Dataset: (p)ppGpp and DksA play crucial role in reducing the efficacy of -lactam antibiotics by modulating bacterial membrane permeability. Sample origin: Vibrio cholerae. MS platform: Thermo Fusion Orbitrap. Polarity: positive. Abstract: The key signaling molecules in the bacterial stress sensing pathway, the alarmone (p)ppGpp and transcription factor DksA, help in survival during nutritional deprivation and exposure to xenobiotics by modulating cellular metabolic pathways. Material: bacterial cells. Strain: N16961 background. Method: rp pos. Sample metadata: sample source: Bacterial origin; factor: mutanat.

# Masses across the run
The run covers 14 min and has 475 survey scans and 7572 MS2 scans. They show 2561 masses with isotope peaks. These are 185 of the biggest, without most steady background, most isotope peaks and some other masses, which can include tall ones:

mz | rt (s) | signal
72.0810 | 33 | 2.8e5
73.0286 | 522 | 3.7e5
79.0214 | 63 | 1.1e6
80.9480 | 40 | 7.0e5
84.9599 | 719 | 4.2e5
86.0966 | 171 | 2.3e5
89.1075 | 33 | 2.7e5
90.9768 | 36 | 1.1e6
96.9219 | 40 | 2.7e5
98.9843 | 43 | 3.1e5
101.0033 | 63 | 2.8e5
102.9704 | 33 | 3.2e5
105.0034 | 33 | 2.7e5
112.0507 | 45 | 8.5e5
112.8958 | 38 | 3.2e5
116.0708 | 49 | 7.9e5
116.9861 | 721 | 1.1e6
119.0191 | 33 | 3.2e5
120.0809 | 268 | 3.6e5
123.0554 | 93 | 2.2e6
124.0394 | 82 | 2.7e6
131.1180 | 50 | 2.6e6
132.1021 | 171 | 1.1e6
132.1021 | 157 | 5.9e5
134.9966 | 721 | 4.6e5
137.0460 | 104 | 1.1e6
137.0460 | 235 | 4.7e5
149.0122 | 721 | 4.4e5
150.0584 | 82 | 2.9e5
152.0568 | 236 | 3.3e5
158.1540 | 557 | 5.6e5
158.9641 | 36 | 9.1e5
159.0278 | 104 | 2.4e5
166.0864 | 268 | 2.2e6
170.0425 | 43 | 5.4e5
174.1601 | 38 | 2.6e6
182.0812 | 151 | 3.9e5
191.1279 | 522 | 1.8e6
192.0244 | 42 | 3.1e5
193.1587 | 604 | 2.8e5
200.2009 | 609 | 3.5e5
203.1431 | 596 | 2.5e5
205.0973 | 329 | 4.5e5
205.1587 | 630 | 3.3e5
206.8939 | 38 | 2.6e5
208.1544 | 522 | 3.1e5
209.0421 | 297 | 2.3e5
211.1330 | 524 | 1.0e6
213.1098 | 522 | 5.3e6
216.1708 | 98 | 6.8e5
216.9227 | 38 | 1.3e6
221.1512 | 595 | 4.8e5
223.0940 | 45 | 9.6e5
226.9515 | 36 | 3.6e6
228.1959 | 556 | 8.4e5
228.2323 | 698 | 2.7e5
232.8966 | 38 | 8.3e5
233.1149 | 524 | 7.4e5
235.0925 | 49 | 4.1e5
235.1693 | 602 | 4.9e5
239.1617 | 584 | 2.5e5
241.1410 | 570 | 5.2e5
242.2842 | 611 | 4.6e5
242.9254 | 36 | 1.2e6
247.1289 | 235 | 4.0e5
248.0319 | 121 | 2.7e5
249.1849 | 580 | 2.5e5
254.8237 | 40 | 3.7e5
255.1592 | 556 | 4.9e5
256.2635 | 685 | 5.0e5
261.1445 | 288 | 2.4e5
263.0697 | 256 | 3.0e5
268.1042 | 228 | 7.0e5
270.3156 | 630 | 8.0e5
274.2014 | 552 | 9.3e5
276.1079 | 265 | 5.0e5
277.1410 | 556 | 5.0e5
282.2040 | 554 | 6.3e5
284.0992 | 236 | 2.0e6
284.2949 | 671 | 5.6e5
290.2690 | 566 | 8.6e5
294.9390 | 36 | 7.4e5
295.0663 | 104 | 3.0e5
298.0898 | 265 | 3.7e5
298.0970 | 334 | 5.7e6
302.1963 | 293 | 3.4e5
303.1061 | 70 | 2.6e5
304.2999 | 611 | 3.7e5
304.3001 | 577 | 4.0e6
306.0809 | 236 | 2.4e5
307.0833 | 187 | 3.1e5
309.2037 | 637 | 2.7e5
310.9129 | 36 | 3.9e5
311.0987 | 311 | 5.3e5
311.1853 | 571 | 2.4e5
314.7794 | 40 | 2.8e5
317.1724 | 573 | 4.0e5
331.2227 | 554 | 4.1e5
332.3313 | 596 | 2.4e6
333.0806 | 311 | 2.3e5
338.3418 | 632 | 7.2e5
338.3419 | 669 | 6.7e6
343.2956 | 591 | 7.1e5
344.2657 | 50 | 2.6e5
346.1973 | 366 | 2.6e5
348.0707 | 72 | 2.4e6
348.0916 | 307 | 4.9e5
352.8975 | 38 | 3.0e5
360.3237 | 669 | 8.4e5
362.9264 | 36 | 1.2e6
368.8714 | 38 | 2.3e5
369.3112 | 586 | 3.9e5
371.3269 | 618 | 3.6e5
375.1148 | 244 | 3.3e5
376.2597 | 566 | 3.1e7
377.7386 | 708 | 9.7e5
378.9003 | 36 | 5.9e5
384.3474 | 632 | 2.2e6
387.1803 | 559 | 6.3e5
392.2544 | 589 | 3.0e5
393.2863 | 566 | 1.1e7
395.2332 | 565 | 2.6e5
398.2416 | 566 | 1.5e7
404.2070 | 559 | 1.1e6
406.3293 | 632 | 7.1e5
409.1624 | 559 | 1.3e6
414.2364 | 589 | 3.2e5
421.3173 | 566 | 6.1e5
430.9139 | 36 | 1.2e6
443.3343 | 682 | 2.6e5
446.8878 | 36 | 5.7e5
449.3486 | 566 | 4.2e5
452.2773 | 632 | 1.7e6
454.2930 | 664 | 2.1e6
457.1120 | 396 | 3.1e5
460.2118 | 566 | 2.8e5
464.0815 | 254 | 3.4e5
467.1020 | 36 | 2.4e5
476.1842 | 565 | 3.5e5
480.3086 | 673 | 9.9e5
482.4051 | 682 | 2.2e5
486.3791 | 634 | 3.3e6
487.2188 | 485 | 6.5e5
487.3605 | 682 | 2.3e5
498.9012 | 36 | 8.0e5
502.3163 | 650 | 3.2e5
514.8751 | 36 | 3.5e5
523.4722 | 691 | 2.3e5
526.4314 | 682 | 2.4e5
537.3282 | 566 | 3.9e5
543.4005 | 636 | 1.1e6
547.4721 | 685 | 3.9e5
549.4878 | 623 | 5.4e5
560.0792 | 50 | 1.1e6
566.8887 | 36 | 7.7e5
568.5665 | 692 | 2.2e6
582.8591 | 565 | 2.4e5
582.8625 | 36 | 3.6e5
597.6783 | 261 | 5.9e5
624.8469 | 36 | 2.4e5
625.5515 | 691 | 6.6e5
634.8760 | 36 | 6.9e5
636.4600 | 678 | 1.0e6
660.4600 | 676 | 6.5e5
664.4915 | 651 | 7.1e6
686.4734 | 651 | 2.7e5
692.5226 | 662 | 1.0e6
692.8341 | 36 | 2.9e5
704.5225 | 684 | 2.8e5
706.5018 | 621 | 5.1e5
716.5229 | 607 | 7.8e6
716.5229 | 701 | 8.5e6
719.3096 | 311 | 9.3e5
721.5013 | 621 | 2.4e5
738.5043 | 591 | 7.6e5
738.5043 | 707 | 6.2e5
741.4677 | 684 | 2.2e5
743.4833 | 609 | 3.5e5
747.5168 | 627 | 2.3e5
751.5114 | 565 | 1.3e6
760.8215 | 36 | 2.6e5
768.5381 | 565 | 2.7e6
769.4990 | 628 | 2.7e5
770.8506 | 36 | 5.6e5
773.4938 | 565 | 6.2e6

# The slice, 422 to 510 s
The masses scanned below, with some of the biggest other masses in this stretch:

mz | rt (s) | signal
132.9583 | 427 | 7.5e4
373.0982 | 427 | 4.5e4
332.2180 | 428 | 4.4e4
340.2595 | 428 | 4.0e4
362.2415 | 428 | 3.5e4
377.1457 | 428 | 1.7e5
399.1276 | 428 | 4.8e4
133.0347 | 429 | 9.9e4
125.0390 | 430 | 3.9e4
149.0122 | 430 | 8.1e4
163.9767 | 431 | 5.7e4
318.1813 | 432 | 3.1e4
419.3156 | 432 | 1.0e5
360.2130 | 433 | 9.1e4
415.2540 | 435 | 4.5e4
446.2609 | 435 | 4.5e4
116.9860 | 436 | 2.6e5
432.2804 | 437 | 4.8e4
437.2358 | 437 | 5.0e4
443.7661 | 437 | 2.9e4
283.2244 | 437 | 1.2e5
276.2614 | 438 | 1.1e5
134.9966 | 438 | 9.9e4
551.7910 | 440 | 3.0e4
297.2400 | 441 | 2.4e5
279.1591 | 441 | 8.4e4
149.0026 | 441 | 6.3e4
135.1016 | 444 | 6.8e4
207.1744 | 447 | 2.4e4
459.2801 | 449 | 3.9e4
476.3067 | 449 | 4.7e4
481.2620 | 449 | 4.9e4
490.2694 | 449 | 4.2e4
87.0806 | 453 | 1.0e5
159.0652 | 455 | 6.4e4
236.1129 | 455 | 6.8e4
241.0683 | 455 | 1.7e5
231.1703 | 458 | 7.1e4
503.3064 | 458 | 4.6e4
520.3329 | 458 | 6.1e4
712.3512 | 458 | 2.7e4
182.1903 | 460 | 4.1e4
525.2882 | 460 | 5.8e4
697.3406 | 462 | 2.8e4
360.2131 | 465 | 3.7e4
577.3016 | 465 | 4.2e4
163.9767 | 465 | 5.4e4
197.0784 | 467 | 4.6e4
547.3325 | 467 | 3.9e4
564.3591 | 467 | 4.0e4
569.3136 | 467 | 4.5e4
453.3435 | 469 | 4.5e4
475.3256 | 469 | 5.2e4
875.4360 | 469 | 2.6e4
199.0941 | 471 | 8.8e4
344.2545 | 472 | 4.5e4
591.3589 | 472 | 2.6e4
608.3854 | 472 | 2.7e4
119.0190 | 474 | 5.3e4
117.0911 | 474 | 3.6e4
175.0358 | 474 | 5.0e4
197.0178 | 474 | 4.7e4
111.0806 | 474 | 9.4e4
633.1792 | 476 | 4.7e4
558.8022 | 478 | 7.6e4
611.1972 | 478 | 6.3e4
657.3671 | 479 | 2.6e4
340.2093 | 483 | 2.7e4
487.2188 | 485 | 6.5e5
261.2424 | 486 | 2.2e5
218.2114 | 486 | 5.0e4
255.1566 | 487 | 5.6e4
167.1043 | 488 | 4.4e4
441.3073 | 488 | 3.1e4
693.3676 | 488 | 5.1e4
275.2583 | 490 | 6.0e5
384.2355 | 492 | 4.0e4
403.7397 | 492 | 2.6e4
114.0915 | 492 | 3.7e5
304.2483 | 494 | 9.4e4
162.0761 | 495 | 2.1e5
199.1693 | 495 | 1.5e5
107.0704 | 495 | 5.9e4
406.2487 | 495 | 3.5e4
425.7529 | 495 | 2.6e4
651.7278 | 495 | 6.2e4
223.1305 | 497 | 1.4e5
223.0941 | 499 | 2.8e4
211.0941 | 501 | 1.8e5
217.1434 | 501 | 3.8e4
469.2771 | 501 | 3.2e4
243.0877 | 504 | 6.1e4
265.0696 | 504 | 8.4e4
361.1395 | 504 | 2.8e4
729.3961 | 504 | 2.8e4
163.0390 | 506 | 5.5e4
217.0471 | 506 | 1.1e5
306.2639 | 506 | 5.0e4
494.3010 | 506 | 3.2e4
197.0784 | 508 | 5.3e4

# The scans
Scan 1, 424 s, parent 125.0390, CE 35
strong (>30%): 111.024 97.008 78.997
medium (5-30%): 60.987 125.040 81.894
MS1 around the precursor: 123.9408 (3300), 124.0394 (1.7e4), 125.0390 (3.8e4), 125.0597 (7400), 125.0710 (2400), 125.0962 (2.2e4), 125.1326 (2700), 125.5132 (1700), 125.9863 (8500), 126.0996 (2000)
Probably not a sample metabolite as such: aluminium adduct ion, AlC2H10O4+. Estimated probability 0.86.

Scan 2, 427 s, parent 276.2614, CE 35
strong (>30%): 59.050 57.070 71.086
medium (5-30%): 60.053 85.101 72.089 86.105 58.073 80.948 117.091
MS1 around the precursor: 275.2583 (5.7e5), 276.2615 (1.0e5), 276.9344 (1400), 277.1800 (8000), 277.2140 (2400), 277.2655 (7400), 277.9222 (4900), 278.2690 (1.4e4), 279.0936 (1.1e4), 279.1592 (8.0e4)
Likely formula C16H34O3 ([M+H]+, ion C16H35O3+). What was isolated is the M+1 isotope of that ion. Estimated probability 0.92.

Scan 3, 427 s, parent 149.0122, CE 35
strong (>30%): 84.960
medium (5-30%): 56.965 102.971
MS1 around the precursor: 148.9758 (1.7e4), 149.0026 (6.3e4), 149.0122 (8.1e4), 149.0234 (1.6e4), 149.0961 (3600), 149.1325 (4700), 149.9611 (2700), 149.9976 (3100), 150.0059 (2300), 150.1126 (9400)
Probably not a sample metabolite as such: calcium adduct ion, CaC3H9O4+. Estimated probability 0.96. The spectrum may be mixed.

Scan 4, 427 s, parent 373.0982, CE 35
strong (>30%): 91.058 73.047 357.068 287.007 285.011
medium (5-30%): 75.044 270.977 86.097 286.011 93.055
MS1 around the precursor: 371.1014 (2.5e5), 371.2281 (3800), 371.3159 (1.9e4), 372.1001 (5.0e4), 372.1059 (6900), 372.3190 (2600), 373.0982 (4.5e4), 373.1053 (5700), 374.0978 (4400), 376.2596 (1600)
Likely siloxane background ion. Estimated probability 0.95.

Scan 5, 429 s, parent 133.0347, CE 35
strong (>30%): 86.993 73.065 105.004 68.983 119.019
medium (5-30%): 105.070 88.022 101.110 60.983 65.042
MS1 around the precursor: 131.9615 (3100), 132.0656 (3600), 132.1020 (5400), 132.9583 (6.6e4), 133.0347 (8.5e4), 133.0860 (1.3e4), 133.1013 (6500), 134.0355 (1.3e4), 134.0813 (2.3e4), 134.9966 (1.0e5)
Probably not a sample metabolite as such: magnesium adduct ion, MgC3H9O4+. Estimated probability 0.97. The spectrum may be mixed.

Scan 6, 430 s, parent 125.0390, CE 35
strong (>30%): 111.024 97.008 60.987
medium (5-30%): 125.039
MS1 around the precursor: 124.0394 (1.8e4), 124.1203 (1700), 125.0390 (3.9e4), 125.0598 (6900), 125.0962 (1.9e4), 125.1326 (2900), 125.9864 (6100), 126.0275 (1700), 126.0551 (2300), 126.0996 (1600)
Probably not a sample metabolite as such: aluminium adduct ion, AlC2H10O4+. This scan alone may not settle the call. Estimated probability 0.84.

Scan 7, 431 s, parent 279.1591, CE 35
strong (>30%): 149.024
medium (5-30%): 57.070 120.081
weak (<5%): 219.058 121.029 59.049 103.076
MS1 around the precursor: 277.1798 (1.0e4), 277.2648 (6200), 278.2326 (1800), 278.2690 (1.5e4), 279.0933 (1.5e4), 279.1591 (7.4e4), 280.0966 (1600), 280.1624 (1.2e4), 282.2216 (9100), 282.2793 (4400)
Likely Dibutyl phthalate, CCCCOC(=O)c1ccccc1C(=O)OCCCC or a close isomer (C16H22O4, [M+H]+). Estimated probability 0.82.
Peaks:
- 149.024 C8H5O3+
- 57.070 C4H9+

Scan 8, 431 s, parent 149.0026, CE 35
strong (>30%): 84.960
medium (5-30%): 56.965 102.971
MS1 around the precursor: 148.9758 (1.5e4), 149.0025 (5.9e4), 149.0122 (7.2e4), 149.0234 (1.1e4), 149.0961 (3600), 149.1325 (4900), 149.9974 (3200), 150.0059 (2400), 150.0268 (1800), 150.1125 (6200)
Probably not a sample metabolite as such: calcium adduct ion, CaC5H5N2O+. Estimated probability 0.70. The spectrum may be mixed.

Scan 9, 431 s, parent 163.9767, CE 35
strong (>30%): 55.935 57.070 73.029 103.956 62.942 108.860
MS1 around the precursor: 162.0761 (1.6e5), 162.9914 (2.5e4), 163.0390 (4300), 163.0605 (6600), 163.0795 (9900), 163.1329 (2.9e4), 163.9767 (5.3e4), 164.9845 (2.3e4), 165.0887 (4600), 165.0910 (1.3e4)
Likely inorganic or metal-containing ion. This scan alone may not settle the call. Estimated probability 0.78.

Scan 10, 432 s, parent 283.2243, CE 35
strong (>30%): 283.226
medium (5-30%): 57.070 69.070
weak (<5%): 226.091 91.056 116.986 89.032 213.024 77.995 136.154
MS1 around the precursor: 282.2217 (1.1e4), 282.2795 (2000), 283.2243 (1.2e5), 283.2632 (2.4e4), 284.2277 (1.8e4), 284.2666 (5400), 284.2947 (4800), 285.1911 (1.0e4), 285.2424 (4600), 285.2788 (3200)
The ion is C15H32NaO3+. This ion alone may not settle the call.

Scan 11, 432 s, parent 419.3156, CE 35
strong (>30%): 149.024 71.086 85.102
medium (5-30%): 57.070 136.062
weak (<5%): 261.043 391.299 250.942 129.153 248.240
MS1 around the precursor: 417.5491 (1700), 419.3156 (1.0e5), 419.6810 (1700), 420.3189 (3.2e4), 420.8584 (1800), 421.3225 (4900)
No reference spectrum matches. Ranked ion formulas (unconfirmed): C26H43O4+, score 0.87. Top candidate: [M+H]+ of C26H42O4. Assuming C26H43O4+: fragment formulas: 149.024 C8H5O3+, 85.102 C6H13+, 71.086 C5H11+, 57.070 C4H9+.

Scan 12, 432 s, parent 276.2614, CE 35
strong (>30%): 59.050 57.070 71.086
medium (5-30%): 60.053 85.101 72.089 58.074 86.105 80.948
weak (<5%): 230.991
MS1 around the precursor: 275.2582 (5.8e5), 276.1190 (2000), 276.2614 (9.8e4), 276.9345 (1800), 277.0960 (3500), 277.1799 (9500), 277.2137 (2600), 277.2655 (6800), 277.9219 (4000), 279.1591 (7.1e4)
Likely formula C16H34O3 ([M+H]+, ion C16H35O3+). What was isolated is the M+1 isotope of that ion. Estimated probability 0.92.

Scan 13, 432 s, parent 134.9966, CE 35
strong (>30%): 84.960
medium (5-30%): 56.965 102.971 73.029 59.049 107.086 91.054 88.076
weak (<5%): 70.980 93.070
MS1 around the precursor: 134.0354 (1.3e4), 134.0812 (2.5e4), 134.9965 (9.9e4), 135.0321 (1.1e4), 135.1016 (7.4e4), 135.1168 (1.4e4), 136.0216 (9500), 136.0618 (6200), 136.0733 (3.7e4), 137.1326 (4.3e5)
Probably not a sample metabolite as such: calcium adduct ion, CaC2H7O4+. Estimated probability 0.78. The spectrum may be mixed.

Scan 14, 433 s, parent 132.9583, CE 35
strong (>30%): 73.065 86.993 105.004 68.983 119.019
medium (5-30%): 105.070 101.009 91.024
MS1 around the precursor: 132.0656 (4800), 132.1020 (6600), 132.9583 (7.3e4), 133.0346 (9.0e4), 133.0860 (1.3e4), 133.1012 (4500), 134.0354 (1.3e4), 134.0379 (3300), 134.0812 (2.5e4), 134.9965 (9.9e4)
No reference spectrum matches. No confident formula. The spectrum may be mixed.

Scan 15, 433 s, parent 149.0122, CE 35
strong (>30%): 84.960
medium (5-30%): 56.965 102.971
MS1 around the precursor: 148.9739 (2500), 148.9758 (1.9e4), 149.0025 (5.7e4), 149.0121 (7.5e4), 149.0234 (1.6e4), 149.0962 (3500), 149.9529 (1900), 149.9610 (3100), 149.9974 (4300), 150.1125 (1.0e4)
Probably not a sample metabolite as such: calcium adduct ion, CaC3H9O4+. Estimated probability 0.96. The spectrum may be mixed.

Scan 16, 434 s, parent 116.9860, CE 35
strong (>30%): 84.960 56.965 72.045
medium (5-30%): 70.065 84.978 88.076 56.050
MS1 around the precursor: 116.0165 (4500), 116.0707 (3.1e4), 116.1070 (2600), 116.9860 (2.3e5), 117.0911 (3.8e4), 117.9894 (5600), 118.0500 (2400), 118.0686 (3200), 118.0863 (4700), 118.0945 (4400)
Likely inorganic or metal-containing ion. This scan alone may not settle the call. Estimated probability 0.78.

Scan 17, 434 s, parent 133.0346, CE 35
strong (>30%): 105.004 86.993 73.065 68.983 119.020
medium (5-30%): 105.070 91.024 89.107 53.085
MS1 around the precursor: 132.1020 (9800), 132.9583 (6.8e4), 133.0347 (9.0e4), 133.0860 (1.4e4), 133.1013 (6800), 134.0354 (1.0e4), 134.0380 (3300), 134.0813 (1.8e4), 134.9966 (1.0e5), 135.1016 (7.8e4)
Probably not a sample metabolite as such: magnesium adduct ion, MgC3H9O4+. Estimated probability 0.97.

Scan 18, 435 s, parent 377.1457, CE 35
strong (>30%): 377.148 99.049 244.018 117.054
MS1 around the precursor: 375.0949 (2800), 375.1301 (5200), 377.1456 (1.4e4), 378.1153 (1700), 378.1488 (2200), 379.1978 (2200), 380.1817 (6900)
Best ion formula, uncertain: C17H21N4O6+.

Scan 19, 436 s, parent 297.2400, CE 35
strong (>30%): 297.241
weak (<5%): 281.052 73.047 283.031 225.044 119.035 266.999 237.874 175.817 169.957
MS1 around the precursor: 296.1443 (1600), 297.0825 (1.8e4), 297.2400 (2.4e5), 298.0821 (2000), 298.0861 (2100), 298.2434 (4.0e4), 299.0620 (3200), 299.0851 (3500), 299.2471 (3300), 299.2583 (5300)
Likely siloxane background ion. This scan alone may not settle the call. Estimated probability 0.93.

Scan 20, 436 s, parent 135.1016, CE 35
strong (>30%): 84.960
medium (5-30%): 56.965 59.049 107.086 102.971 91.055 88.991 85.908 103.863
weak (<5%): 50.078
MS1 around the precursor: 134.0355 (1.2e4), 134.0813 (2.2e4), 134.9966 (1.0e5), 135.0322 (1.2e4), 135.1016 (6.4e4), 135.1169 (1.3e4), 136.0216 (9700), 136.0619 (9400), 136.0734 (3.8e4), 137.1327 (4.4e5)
Best ion formula, uncertain: C6H15O3+. Much of the strong signal is not assigned to this ion. The spectrum may be mixed.

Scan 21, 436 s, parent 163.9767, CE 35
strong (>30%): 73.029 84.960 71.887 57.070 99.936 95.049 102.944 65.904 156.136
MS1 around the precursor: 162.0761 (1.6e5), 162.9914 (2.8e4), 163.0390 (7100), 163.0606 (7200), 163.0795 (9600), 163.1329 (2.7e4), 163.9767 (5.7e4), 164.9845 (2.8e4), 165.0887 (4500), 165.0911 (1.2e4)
Probably not a sample metabolite as such: iron adduct ion, FeC3H8O4+. This scan alone may not settle the call. Estimated probability 0.83.

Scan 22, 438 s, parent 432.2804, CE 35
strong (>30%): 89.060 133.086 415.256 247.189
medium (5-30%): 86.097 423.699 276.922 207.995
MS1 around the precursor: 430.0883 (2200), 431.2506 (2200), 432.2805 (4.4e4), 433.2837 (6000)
The ion is C18H42NO10+. Estimated probability 1.00.
Peaks:
- 415.256 C18H39O10+ loss of NH3
- 133.086 C6H13O3+
- 89.060 C4H9O2+

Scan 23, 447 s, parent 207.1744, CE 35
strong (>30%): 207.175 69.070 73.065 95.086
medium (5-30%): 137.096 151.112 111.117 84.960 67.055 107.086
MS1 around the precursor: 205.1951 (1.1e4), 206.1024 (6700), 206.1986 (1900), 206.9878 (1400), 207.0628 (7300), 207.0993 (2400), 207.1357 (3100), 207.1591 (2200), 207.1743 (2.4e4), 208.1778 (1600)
The ion is C14H23O+. Estimated probability 1.00.
Peaks:
- 207.175 precursor
- 151.112 C10H15O+ loss of C4H8
- 137.096 C9H13O+ loss of C5H10
- 111.117 C8H15+ loss of C6H8O
- 107.086 C8H11+
- 95.086 C7H11+
- 73.065 C4H9O+
- 69.070 C5H9+
- 67.055 C5H7+

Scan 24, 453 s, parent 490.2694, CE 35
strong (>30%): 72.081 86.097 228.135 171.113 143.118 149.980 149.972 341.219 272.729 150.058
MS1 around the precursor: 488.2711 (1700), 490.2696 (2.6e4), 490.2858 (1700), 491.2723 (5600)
Likely formula C21H39N5O6S ([M+H]+, ion C21H40N5O6S+). Estimated probability 0.91.
Peaks:
- 341.219 C16H29N4O4+
- 228.135 C10H18N3O3+
- 171.113 C8H15N2O2+
- 150.058 C5H12NO2S+
- 143.118 C7H15N2O+
- 86.097 C5H12N+
- 72.081 C4H10N+

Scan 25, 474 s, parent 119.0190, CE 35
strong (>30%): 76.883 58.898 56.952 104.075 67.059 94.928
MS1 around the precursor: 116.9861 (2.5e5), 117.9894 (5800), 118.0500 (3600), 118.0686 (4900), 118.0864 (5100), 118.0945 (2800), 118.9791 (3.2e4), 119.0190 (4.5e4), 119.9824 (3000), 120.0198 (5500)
Likely inorganic or metal-containing ion. Estimated probability 0.65.

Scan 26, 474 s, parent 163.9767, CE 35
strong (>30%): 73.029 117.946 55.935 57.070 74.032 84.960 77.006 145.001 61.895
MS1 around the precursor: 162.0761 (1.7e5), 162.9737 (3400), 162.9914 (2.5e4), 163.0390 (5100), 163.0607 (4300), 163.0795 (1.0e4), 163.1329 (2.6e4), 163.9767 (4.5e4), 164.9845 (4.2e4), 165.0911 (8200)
Probably not a sample metabolite as such: iron adduct ion, FeC3H8O4+. Estimated probability 0.64.

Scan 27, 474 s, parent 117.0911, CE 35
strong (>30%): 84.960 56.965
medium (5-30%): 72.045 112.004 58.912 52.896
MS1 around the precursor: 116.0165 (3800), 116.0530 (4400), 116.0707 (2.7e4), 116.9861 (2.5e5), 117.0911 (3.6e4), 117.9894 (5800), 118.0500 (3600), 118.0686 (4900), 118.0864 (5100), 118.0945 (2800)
Likely formula C6H12O2 ([M+H]+, ion C6H13O2+). Much of the strong signal is not assigned to this ion. The spectrum may be mixed.

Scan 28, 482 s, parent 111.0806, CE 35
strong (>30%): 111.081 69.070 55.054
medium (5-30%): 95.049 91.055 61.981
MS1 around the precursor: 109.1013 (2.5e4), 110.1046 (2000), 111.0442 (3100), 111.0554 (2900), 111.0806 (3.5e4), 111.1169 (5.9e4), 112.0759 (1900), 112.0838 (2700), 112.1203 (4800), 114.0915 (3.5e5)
The ion is C7H11O+. May be an in-source fragment. Estimated probability 1.00.
Peaks:
- 111.081 precursor
- 95.049 C6H7O+ loss of CH4
- 69.070 C5H9+ loss of C2H2O
- 55.054 C4H7+ loss of C3H4O

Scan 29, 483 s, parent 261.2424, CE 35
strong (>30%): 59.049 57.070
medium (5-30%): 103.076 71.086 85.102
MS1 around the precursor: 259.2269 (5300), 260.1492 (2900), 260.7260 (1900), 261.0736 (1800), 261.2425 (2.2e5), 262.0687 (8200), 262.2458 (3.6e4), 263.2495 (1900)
Likely formula C15H32O3 ([M+H]+, ion C15H33O3+). Estimated probability 0.97.
Chance of each structure for C15H32O3 [M+H]+:
- 1-[2-(2-methoxyethoxy)ethoxy]decane, CCCCCCCCCCOCCOCCOC, p=0.45
- none of these, p=0.55
Peaks:
- 103.076 C5H11O2+
- 85.102 C6H13+
- 71.086 C5H11+
- 59.049 C3H7O+
- 57.070 C4H9+

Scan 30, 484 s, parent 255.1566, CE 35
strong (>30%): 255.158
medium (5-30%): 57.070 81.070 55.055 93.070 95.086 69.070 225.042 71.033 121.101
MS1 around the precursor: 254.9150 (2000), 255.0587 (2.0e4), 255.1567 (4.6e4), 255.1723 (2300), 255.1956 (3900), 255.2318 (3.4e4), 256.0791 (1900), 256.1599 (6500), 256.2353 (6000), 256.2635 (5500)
The ion is C12H24NaO4+. This ion alone may not settle the call. Estimated probability 0.96.
Peaks:
- 255.158 precursor
- 121.101 C9H13+
- 95.086 C7H11+
- 93.070 C7H9+
- 81.070 C6H9+
- 69.070 C5H9+
- 57.070 C4H9+
- 55.055 C4H7+

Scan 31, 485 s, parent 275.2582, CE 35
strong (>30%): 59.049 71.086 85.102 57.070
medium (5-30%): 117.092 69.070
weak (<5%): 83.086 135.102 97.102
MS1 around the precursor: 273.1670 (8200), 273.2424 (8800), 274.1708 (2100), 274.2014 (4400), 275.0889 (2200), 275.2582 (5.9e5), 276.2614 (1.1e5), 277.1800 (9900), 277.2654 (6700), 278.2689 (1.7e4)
Likely formula C16H34O3 ([M+H]+, ion C16H35O3+). Estimated probability 0.99.
Chance of each structure for C16H34O3 [M+H]+:
- 1-(1-decoxypropan-2-yloxy)propan-2-ol, CCCCCCCCCCOCC(C)OCC(C)O, p=0.11
- CC(C)CCCC(C)CCOCC(C)OCC(C)O (in silico), p=0.08
- none of these, p=0.81
Peaks:
- 117.092 C6H13O2+
- 85.102 C6H13+
- 71.086 C5H11+
- 69.070 C5H9+
- 59.049 C3H7O+
- 57.070 C4H9+

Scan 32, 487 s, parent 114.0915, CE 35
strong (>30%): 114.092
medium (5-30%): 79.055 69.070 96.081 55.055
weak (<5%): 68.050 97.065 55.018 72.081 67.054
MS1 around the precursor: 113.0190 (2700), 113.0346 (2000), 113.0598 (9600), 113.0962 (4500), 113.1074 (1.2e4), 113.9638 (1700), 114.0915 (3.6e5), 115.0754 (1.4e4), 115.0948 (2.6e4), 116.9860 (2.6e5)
The ion is C6H12NO+. Estimated probability 1.00.
Peaks:
- 114.092 precursor
- 97.065 C6H9O+ loss of NH3
- 96.081 C6H10N+ loss of H2O
- 79.055 C6H7+ loss of H2O + NH3
- 72.081 C4H10N+ loss of C2H2O
- 69.070 C5H9+ loss of CH3NO
- 68.050 C4H6N+ loss of C2H6O
- 67.054 C5H7+ loss of CH5NO
- 55.055 C4H7+ loss of C2H5NO
- 55.018 C3H3O+ loss of C3H9N

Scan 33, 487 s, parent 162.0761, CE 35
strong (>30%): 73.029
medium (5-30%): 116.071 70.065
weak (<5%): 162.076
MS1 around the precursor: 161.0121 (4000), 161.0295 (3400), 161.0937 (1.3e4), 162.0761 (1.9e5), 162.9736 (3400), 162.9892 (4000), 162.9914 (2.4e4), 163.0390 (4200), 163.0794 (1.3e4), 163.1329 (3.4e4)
The ion is C6H12NO4+. Estimated probability 0.99.
Peaks:
- 162.076 precursor
- 116.071 C5H10NO2+ loss of CH2O2
- 73.029 C3H5O2+ loss of C3H7NO2
- 70.065 C4H8N+ loss of C2H4O4

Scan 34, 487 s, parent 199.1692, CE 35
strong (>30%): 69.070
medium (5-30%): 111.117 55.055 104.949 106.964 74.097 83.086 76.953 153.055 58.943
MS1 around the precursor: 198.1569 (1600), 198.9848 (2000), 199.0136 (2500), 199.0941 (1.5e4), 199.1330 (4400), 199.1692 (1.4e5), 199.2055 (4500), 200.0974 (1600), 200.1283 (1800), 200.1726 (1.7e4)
The ion is C12H23O2+. Estimated probability 1.00.
Peaks:
- 111.117 C8H15+ loss of C4H8O2
- 83.086 C6H11+
- 69.070 C5H9+
- 55.055 C4H7+

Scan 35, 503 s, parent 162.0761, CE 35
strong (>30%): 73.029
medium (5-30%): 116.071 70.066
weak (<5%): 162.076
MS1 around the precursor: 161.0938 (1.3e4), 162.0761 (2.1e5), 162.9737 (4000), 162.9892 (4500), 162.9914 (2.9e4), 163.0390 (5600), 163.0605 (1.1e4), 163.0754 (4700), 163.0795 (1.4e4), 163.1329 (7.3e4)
The ion is C6H12NO4+. Estimated probability 0.99.
Peaks:
- 162.076 precursor
- 116.071 C5H10NO2+ loss of CH2O2
- 73.029 C3H5O2+ loss of C3H7NO2
- 70.066 C4H8N+ loss of C2H4O4

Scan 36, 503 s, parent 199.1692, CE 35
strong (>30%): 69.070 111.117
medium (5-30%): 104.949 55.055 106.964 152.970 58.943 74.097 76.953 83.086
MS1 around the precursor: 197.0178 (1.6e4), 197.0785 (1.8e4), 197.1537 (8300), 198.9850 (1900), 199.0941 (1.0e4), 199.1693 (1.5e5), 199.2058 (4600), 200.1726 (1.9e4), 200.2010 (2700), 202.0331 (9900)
The ion is C12H23O2+. Estimated probability 1.00.
Peaks:
- 111.117 C8H15+ loss of C4H8O2
- 83.086 C6H11+
- 69.070 C5H9+
- 55.055 C4H7+

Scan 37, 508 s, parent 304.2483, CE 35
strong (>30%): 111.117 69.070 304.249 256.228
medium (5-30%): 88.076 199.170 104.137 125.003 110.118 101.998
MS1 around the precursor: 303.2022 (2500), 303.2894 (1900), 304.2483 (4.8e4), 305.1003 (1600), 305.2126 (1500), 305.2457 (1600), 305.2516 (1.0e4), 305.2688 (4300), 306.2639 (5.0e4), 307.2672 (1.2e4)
Best ion formula, uncertain: C16H34NO4+. Estimated probability 0.80.
Peaks:
- 304.249 precursor
- 256.228 C15H30NO2+ loss of CH4O2
- 199.170 C12H23O2+
- 111.117 C8H15+
- 88.076 C4H10NO+
- 69.070 C5H9+

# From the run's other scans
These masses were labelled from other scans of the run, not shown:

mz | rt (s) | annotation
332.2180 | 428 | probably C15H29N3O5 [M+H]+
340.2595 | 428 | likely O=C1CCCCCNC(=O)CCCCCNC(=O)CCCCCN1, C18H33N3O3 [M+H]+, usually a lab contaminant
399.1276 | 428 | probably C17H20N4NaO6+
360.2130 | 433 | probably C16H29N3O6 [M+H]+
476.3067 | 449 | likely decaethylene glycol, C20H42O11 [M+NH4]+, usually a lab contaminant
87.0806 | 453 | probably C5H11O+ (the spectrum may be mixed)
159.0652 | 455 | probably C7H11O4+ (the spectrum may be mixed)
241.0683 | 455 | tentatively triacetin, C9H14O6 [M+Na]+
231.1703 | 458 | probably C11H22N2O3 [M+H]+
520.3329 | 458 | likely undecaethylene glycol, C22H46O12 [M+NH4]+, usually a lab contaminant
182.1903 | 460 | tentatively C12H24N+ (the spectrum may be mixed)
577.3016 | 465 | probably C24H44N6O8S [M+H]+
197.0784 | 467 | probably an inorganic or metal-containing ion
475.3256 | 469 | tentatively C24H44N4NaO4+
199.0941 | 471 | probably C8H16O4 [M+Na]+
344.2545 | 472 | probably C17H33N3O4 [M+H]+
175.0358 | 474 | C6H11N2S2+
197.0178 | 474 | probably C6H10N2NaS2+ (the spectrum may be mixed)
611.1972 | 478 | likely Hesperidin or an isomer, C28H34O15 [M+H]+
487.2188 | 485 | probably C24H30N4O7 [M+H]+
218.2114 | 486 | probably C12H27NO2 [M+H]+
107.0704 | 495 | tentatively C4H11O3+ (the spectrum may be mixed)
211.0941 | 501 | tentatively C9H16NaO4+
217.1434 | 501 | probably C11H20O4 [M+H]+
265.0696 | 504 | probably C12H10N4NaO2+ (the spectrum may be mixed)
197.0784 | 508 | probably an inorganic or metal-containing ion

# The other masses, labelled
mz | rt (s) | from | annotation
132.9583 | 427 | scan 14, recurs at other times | not assigned (perhaps background, or a peak's tail)
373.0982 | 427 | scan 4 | probably a siloxane background ion
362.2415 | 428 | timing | probably [M+Na]+ of the molecule that gives 340.2595 (likely O=C1CCCCCNC(=O)CCCCCNC(=O)CCCCCN1), usually a lab contaminant
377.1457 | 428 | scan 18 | tentatively C17H21N4O6+
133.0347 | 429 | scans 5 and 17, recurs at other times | probably a magnesium adduct ion (perhaps background, or a peak's tail)
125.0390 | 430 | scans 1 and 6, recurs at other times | probably an aluminium adduct ion (perhaps background, or a peak's tail)
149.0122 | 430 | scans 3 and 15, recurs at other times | probably a calcium adduct ion (perhaps background, or a peak's tail)
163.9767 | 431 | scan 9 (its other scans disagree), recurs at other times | probably an inorganic or metal-containing ion (perhaps background, or a peak's tail)
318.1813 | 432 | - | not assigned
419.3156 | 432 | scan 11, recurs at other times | not assigned (perhaps background, or a peak's tail)
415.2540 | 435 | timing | probably [M+H]+ of the molecule that gives 432.2804 (C18H38O10), in a PEG-type series, so probably a contaminant
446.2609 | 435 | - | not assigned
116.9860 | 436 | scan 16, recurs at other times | probably an inorganic or metal-containing ion (perhaps background, or a peak's tail)
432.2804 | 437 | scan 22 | C18H42NO10+, which with 415.2540 and 437.2358 fits [M+NH4]+ of C18H38O10, in a PEG-type series, so probably a contaminant
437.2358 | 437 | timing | probably [M+Na]+ of the molecule that gives 432.2804 (C18H38O10), in a PEG-type series, so probably a contaminant
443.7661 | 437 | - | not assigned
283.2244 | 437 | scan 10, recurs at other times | probably C15H32NaO3+ (perhaps background, or a peak's tail)
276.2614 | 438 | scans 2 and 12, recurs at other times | perhaps an isotope peak of C16H35O3+ (perhaps background, or a peak's tail)
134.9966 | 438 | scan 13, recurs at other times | probably a calcium adduct ion (perhaps background, or a peak's tail)
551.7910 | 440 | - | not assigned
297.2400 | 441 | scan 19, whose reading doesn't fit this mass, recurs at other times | not assigned (perhaps background, or a peak's tail)
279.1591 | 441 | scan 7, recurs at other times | likely Dibutyl phthalate or an isomer, C16H22O4 [M+H]+, usually a lab contaminant (perhaps background, or a peak's tail)
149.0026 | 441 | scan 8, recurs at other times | probably a calcium adduct ion (perhaps background, or a peak's tail)
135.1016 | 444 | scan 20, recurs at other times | tentatively C6H15O3+ (the spectrum may be mixed) (perhaps background, or a peak's tail)
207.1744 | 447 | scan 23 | C14H23O+
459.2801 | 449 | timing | probably [M+H]+ of the molecule that gives 476.3067 (likely decaethylene glycol), usually a lab contaminant
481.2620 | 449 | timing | probably [M+Na]+ of the molecule that gives 476.3067 (likely decaethylene glycol), usually a lab contaminant
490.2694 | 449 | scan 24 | probably C21H39N5O6S [M+H]+
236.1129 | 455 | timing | probably [M+NH4]+ of the molecule that gives 241.0683 (tentatively triacetin)
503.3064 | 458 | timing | probably [M+H]+ of the molecule that gives 520.3329 (likely undecaethylene glycol), usually a lab contaminant
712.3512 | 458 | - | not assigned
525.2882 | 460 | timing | probably [M+Na]+ of the molecule that gives 520.3329 (likely undecaethylene glycol), usually a lab contaminant
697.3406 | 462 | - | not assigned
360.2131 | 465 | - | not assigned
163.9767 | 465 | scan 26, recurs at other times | probably an iron adduct ion (perhaps background, or a peak's tail)
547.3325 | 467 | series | probably an ethoxylated polymer, one of a series with steps of C2H4O
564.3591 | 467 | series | probably an ethoxylated polymer, one of a series with steps of C2H4O
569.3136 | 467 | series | probably an ethoxylated polymer, one of a series with steps of C2H4O
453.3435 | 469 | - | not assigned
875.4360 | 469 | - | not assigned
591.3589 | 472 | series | probably an ethoxylated polymer, one of a series with steps of C2H4O
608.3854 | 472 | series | probably an ethoxylated polymer, one of a series with steps of C2H4O
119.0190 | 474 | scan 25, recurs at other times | probably an inorganic or metal-containing ion (perhaps background, or a peak's tail)
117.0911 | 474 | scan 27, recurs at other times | probably C6H12O2 [M+H]+ (the spectrum may be mixed) (perhaps background, or a peak's tail)
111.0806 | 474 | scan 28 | C7H11O+
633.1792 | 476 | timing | probably [M+Na]+ of the molecule that gives 611.1972 (likely Hesperidin or an isomer)
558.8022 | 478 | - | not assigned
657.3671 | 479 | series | probably an ethoxylated polymer, one of a series with steps of C2H4O
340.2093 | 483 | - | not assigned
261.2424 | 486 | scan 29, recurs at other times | probably C15H32O3 [M+H]+ (perhaps background, or a peak's tail)
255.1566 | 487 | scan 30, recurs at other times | probably C12H24NaO4+ (perhaps background, or a peak's tail)
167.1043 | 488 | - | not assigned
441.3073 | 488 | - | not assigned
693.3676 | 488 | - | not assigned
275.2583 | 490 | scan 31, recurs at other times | probably C16H34O3 [M+H]+ (perhaps background, or a peak's tail)
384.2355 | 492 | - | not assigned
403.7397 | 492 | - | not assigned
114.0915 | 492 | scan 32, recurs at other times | C6H12NO+ (perhaps background, or a peak's tail)
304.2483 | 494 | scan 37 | tentatively C16H34NO4+
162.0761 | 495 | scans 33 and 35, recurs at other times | C6H12NO4+ (perhaps background, or a peak's tail)
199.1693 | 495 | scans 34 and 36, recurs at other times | C12H23O2+ (perhaps background, or a peak's tail)
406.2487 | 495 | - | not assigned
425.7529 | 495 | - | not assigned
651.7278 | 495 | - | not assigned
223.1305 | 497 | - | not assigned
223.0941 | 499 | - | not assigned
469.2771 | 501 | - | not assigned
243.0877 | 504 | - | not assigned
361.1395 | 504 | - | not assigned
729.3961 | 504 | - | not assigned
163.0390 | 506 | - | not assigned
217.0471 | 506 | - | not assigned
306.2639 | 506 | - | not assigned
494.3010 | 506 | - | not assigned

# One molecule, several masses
- At 428 s, 2 masses probably come from one molecule, likely O=C1CCCCCNC(=O)CCCCCNC(=O)CCCCCN1 (C18H33N3O3), usually a lab contaminant: 340.2595 [M+H]+ and 362.2415 [M+Na]+.
- At 437 s, 3 masses probably come from one molecule, C18H38O10, in a PEG-type series, so probably a contaminant: 432.2804 [M+NH4]+, 415.2540 [M+H]+ and 437.2358 [M+Na]+.
- At 449 s, 3 masses probably come from one molecule, likely decaethylene glycol (C20H42O11), usually a lab contaminant: 476.3067 [M+NH4]+, 459.2801 [M+H]+ and 481.2620 [M+Na]+.
- At 455 s, 2 masses probably come from one molecule, tentatively triacetin (C9H14O6): 241.0683 [M+Na]+ and 236.1129 [M+NH4]+.
- At 458 s, 3 masses probably come from one molecule, likely undecaethylene glycol (C22H46O12), usually a lab contaminant: 520.3329 [M+NH4]+, 503.3064 [M+H]+ and 525.2882 [M+Na]+.
- At 478 s, 2 masses probably come from one molecule, likely Hesperidin or an isomer (C28H34O15): 611.1972 [M+H]+ and 633.1792 [M+Na]+.